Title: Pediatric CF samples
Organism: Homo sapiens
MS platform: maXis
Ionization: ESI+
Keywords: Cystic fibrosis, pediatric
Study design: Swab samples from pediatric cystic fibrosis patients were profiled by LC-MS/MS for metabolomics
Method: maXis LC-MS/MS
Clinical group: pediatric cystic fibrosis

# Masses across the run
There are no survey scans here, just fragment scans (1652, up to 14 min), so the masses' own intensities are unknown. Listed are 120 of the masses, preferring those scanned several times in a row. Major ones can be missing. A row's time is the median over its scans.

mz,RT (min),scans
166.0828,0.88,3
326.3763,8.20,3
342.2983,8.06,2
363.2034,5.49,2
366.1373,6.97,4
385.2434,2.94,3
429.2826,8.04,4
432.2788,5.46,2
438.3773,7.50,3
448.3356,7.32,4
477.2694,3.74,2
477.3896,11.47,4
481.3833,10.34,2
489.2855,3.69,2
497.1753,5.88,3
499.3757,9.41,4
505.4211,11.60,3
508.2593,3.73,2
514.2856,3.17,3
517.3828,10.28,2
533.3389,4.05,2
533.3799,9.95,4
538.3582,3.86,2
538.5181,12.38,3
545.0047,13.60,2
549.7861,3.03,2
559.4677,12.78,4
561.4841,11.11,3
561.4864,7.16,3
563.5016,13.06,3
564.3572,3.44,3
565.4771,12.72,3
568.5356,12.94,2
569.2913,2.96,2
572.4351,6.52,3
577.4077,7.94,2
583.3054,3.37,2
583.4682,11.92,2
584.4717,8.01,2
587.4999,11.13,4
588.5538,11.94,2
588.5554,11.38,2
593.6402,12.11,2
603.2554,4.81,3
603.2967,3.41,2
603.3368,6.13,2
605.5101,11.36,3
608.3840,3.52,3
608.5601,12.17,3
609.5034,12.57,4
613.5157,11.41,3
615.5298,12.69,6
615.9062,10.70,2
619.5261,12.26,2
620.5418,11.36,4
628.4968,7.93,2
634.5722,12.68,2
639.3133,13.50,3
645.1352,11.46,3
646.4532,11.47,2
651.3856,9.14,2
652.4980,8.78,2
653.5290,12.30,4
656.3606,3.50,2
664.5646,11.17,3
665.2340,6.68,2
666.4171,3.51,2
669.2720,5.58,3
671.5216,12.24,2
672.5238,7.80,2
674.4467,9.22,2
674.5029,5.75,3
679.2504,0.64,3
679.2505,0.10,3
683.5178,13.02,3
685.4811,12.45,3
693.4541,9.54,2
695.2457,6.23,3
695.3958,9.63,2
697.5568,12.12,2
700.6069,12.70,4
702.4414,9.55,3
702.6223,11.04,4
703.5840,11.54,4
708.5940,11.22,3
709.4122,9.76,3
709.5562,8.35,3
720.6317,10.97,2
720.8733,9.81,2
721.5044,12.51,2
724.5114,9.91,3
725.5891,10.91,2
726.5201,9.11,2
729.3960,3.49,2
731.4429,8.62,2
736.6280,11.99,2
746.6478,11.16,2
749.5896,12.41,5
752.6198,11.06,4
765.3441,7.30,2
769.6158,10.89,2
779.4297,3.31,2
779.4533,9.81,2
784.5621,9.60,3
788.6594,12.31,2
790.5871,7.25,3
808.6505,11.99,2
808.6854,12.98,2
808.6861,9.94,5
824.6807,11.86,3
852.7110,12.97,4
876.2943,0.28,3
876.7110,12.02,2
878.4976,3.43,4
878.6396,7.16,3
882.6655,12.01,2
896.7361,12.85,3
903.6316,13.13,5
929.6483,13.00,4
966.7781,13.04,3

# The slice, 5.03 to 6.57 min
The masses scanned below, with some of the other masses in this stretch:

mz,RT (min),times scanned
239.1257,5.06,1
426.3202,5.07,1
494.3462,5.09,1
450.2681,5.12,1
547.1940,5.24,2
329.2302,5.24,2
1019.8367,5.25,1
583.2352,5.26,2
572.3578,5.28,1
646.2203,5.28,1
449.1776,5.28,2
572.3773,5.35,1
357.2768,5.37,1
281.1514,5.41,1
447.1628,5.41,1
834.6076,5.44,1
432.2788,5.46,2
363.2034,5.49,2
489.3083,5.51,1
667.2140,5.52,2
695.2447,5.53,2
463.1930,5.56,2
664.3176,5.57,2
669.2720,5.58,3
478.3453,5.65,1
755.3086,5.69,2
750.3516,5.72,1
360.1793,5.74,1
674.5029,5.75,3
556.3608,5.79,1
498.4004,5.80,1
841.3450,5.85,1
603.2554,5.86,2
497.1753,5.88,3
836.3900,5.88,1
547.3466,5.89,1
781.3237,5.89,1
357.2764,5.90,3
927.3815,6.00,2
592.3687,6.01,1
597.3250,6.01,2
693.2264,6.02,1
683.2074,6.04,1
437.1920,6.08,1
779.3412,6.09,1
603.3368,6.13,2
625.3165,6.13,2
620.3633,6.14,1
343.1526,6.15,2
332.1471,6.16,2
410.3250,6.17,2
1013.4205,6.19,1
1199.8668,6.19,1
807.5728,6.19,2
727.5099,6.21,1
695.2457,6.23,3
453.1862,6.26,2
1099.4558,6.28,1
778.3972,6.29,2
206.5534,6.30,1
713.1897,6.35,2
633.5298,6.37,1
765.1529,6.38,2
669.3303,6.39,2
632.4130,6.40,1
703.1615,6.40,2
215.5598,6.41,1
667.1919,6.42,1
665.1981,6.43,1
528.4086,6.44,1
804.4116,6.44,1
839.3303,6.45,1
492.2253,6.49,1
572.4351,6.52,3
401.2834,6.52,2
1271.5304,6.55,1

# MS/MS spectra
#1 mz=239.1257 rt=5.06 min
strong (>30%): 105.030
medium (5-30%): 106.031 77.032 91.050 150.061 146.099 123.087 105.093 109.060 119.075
Best ion formula, uncertain: C13H19O4+. This scan alone may not settle the call. Much of the strong signal is not assigned to this ion.

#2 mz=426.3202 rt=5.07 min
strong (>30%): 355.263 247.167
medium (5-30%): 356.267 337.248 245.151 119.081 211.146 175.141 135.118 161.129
Likely cholic acid, CC(CCC(=O)O)C1CCC2C3C(O)CC4CC(O)CCC4(C)C3CC(O)C12C or a close isomer (C24H40O5, [M+NH4]+). Much of the strong signal is not assigned to this ion.

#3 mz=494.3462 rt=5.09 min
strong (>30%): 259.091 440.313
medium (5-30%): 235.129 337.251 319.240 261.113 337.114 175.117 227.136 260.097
Ion formula C28H48NO6+; adduct and structure open. This scan alone may not settle the call. Much of the strong signal is not assigned to this ion.

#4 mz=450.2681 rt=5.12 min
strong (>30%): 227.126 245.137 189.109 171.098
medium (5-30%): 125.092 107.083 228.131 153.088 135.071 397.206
Best ion formula, uncertain: C21H40NO9+. This scan alone may not settle the call.

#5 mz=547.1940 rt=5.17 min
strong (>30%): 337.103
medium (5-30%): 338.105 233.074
Tentative formulas, best first: C23H35N2O11S+ 0.11. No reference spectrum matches.

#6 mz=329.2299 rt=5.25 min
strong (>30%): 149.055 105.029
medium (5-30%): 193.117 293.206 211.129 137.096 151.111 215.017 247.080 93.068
Best ion formula, uncertain: C18H33O5+. This scan alone may not settle the call. Much of the strong signal is not assigned to this ion.

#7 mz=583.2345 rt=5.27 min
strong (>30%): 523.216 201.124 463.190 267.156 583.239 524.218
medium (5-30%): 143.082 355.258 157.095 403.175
Best ion formula, uncertain: C26H40NaO13+. This scan alone may not settle the call.

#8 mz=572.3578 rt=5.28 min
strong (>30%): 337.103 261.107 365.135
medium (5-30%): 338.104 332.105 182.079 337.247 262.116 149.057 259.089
Best ion formula, uncertain: C33H50NO7+. This scan alone may not settle the call. Much of the strong signal is not assigned to this ion.

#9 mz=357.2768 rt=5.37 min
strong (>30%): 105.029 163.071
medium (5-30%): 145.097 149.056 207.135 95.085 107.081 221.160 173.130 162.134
Best ion formula, uncertain: C24H37O2+. This scan alone may not settle the call. Much of the strong signal is not assigned to this ion.

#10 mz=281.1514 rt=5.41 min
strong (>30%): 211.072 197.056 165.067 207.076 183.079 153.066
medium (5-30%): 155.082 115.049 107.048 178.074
Best ion formula, uncertain: C19H21O2+. This scan alone may not settle the call. Much of the strong signal is not assigned to this ion.

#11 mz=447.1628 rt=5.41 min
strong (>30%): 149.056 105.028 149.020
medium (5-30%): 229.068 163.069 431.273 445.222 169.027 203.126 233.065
Best ion formula, uncertain: C23H27O9+. Another ion of the same compound would help confirm this. Much of the strong signal is not assigned to this ion.

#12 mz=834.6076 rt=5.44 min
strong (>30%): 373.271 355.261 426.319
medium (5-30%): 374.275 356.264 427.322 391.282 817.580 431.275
Ion formula C48H84NO10+; adduct and structure open. Estimated probability 0.97. Class: Steroids and steroid derivatives.
Peak assignments:
- 817.580: C48H81O10+
- 426.319: C24H44NO5+
- 391.282: C24H39O4+
- 373.271: C24H37O3+
- 355.261: C24H35O2+

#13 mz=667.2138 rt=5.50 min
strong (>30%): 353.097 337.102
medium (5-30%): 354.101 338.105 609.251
Tentative formulas, best first: C24H40N2NaO18+ 0.16. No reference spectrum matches.

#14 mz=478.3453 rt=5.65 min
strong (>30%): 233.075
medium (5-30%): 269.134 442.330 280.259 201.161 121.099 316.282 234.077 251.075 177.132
No confident formula. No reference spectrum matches.

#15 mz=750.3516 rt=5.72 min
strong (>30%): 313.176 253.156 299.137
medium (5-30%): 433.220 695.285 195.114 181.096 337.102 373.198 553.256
Best ion formula, uncertain: C34H56NO17+. Another ion of the same compound would help confirm this.

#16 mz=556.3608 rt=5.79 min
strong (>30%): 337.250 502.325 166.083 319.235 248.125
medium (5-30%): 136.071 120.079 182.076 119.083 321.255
Ion formula C33H50NO6+; adduct and structure open.

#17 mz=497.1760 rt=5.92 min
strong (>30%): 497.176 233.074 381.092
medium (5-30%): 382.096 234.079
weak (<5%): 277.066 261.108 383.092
Best ion formula, uncertain: C25H30NaO9+. This scan alone may not settle the call.

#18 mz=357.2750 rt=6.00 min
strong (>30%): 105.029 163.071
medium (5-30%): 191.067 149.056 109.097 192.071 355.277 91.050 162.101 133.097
Low-mass fragments fit 162.101 C9H12N3+, 133.097 C5H13N2O2+. Tentative formulas, best first: C19H37N2O4+ 0.09. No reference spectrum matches.

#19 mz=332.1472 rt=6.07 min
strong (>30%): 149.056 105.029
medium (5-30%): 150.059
Ion formula C18H22NO5+; adduct and structure open. This scan alone may not settle the call. Much of the strong signal is not assigned to this ion.

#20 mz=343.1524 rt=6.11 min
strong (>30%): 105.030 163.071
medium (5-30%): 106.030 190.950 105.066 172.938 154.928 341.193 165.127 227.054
Ion formula C20H23O5+; adduct and structure open. Much of the strong signal is not assigned to this ion.

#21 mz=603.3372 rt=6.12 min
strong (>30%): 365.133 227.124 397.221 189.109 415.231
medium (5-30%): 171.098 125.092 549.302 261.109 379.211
Best ion formula, uncertain: C30H51O12+. This scan alone may not settle the call. Much of the strong signal is not assigned to this ion.

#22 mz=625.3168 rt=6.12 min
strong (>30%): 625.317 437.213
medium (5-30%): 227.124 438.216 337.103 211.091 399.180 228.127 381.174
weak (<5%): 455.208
Best ion formula, uncertain: C30H50NaO12+.
Peak assignments:
- 625.317: precursor
- 455.208: C17H36NaO12+
- 437.213: C21H34NaO8+
- 381.174: C16H29O10+
- 227.124: C10H20NaO4+

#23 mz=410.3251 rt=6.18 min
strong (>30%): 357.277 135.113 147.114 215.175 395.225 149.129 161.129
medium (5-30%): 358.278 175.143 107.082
Ion formula C24H44NO4+; adduct and structure open. This scan alone may not settle the call. Much of the strong signal is not assigned to this ion.

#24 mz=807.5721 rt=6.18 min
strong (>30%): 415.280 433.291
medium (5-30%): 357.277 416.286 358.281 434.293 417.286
Ion formula C48H80NaO8+; adduct and structure open. Estimated probability 0.97. Class: Steroids and steroid derivatives.
Peak assignments:
- 433.291: C24H42NaO5+
- 415.280: C24H40NaO4+

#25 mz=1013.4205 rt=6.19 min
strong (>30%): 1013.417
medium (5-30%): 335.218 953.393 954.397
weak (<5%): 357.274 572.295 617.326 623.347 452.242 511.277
Best ion formula, uncertain: C46H70NaO23+. This scan alone may not settle the call. Estimated probability 0.69.
Peak assignments:
- 1013.417: precursor
- 953.393: C44H66NaO21+
- 623.347: C26H55O16+
- 617.326: C32H50NaO10+
- 357.274: C22H38NaO2+
- 335.218: C18H32NaO4+

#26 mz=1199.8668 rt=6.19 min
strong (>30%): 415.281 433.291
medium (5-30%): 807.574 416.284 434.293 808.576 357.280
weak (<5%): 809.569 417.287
Best ion formula, uncertain: C71H121N2NaO9P+. Another ion of the same compound would help confirm this. Estimated probability 0.78.

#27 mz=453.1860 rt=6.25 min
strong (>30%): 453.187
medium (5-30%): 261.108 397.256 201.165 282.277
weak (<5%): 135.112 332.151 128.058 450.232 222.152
Best ion formula, uncertain: C24H30NaO7+. Another ion of the same compound would help confirm this.

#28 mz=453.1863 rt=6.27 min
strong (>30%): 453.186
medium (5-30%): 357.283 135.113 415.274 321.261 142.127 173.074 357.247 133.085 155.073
Best ion formula, uncertain: C24H30NaO7+. Another ion of the same compound would help confirm this.

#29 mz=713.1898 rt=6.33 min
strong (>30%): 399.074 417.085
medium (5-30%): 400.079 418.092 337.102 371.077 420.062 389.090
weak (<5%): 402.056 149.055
Tentative formulas, best first: C23H41N2O21S+ 0.43. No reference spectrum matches.

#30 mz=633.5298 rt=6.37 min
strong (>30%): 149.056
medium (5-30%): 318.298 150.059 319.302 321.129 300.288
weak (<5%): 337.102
Best ion formula, uncertain: C36H73O8+. This scan alone may not settle the call. Much of the strong signal is not assigned to this ion.

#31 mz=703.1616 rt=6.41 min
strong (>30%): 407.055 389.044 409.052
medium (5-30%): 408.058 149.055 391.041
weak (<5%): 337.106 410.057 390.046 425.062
Tentative formulas, best first: C28H35N2O17S+ 0.17. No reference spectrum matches.

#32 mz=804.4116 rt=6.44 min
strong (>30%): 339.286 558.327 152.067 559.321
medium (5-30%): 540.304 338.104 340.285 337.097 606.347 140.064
No confident formula. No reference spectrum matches.

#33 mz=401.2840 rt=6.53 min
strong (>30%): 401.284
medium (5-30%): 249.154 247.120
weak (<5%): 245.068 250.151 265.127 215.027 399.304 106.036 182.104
No confident formula. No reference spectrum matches.

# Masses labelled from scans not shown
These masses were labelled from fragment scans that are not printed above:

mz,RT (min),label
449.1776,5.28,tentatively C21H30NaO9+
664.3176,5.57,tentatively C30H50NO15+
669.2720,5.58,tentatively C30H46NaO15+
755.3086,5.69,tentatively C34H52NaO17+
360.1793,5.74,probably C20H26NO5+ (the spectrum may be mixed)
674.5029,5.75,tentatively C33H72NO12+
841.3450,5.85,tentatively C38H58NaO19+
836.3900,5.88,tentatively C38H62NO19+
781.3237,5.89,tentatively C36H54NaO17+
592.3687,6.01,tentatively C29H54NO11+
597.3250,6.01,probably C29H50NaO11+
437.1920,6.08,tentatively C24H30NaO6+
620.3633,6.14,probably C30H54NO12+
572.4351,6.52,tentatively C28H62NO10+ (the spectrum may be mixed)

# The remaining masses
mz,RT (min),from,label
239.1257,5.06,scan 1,tentatively C13H19O4+ (the spectrum may be mixed)
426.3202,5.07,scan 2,"likely cholic acid or an isomer, C24H40O5 [M+NH4]+ (the spectrum may be mixed)"
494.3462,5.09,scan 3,probably C28H48NO6+ (the spectrum may be mixed)
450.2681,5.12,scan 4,tentatively C21H40NO9+
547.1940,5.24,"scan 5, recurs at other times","unknown (perhaps background, or a peak's tail)"
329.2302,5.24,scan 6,tentatively C18H33O5+ (the spectrum may be mixed)
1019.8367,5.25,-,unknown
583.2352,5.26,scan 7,tentatively C26H40NaO13+
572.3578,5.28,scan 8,tentatively C33H50NO7+ (the spectrum may be mixed)
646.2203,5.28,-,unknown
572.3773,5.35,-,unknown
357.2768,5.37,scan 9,tentatively C24H37O2+ (the spectrum may be mixed)
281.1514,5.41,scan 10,tentatively C19H21O2+ (the spectrum may be mixed)
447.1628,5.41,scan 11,tentatively C23H27O9+ (the spectrum may be mixed)
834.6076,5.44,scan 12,C48H84NO10+
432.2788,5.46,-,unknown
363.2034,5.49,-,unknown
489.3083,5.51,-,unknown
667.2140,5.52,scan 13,unknown
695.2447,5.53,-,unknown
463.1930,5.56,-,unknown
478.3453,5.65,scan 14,unknown
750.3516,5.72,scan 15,tentatively C34H56NO17+
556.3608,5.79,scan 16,probably C33H50NO6+
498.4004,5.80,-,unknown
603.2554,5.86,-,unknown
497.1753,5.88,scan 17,tentatively C25H30NaO9+
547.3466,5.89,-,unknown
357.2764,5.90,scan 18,unknown
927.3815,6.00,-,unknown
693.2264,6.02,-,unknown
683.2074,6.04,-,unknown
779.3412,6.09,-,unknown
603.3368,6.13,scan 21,tentatively C30H51O12+ (the spectrum may be mixed)
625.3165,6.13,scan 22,tentatively C30H50NaO12+
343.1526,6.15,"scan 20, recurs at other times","probably C20H23O5+ (the spectrum may be mixed) (perhaps background, or a peak's tail)"
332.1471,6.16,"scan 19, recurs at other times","probably C18H22NO5+ (the spectrum may be mixed) (perhaps background, or a peak's tail)"
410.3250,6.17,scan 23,probably C24H44NO4+ (the spectrum may be mixed)
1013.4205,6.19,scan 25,tentatively C46H70NaO23+
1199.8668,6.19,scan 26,tentatively C71H121N2NaO9P+
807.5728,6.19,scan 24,C48H80NaO8+
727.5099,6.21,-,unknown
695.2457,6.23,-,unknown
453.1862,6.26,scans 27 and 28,tentatively C24H30NaO7+
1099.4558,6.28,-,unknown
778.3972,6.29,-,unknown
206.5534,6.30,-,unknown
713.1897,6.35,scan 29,unknown
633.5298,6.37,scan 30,tentatively C36H73O8+ (the spectrum may be mixed)
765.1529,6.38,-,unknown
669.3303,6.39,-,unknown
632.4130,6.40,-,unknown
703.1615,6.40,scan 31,unknown
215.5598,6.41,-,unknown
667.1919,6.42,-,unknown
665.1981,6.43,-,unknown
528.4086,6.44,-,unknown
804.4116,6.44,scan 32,unknown
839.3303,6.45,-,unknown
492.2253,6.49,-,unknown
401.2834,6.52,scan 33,unknown
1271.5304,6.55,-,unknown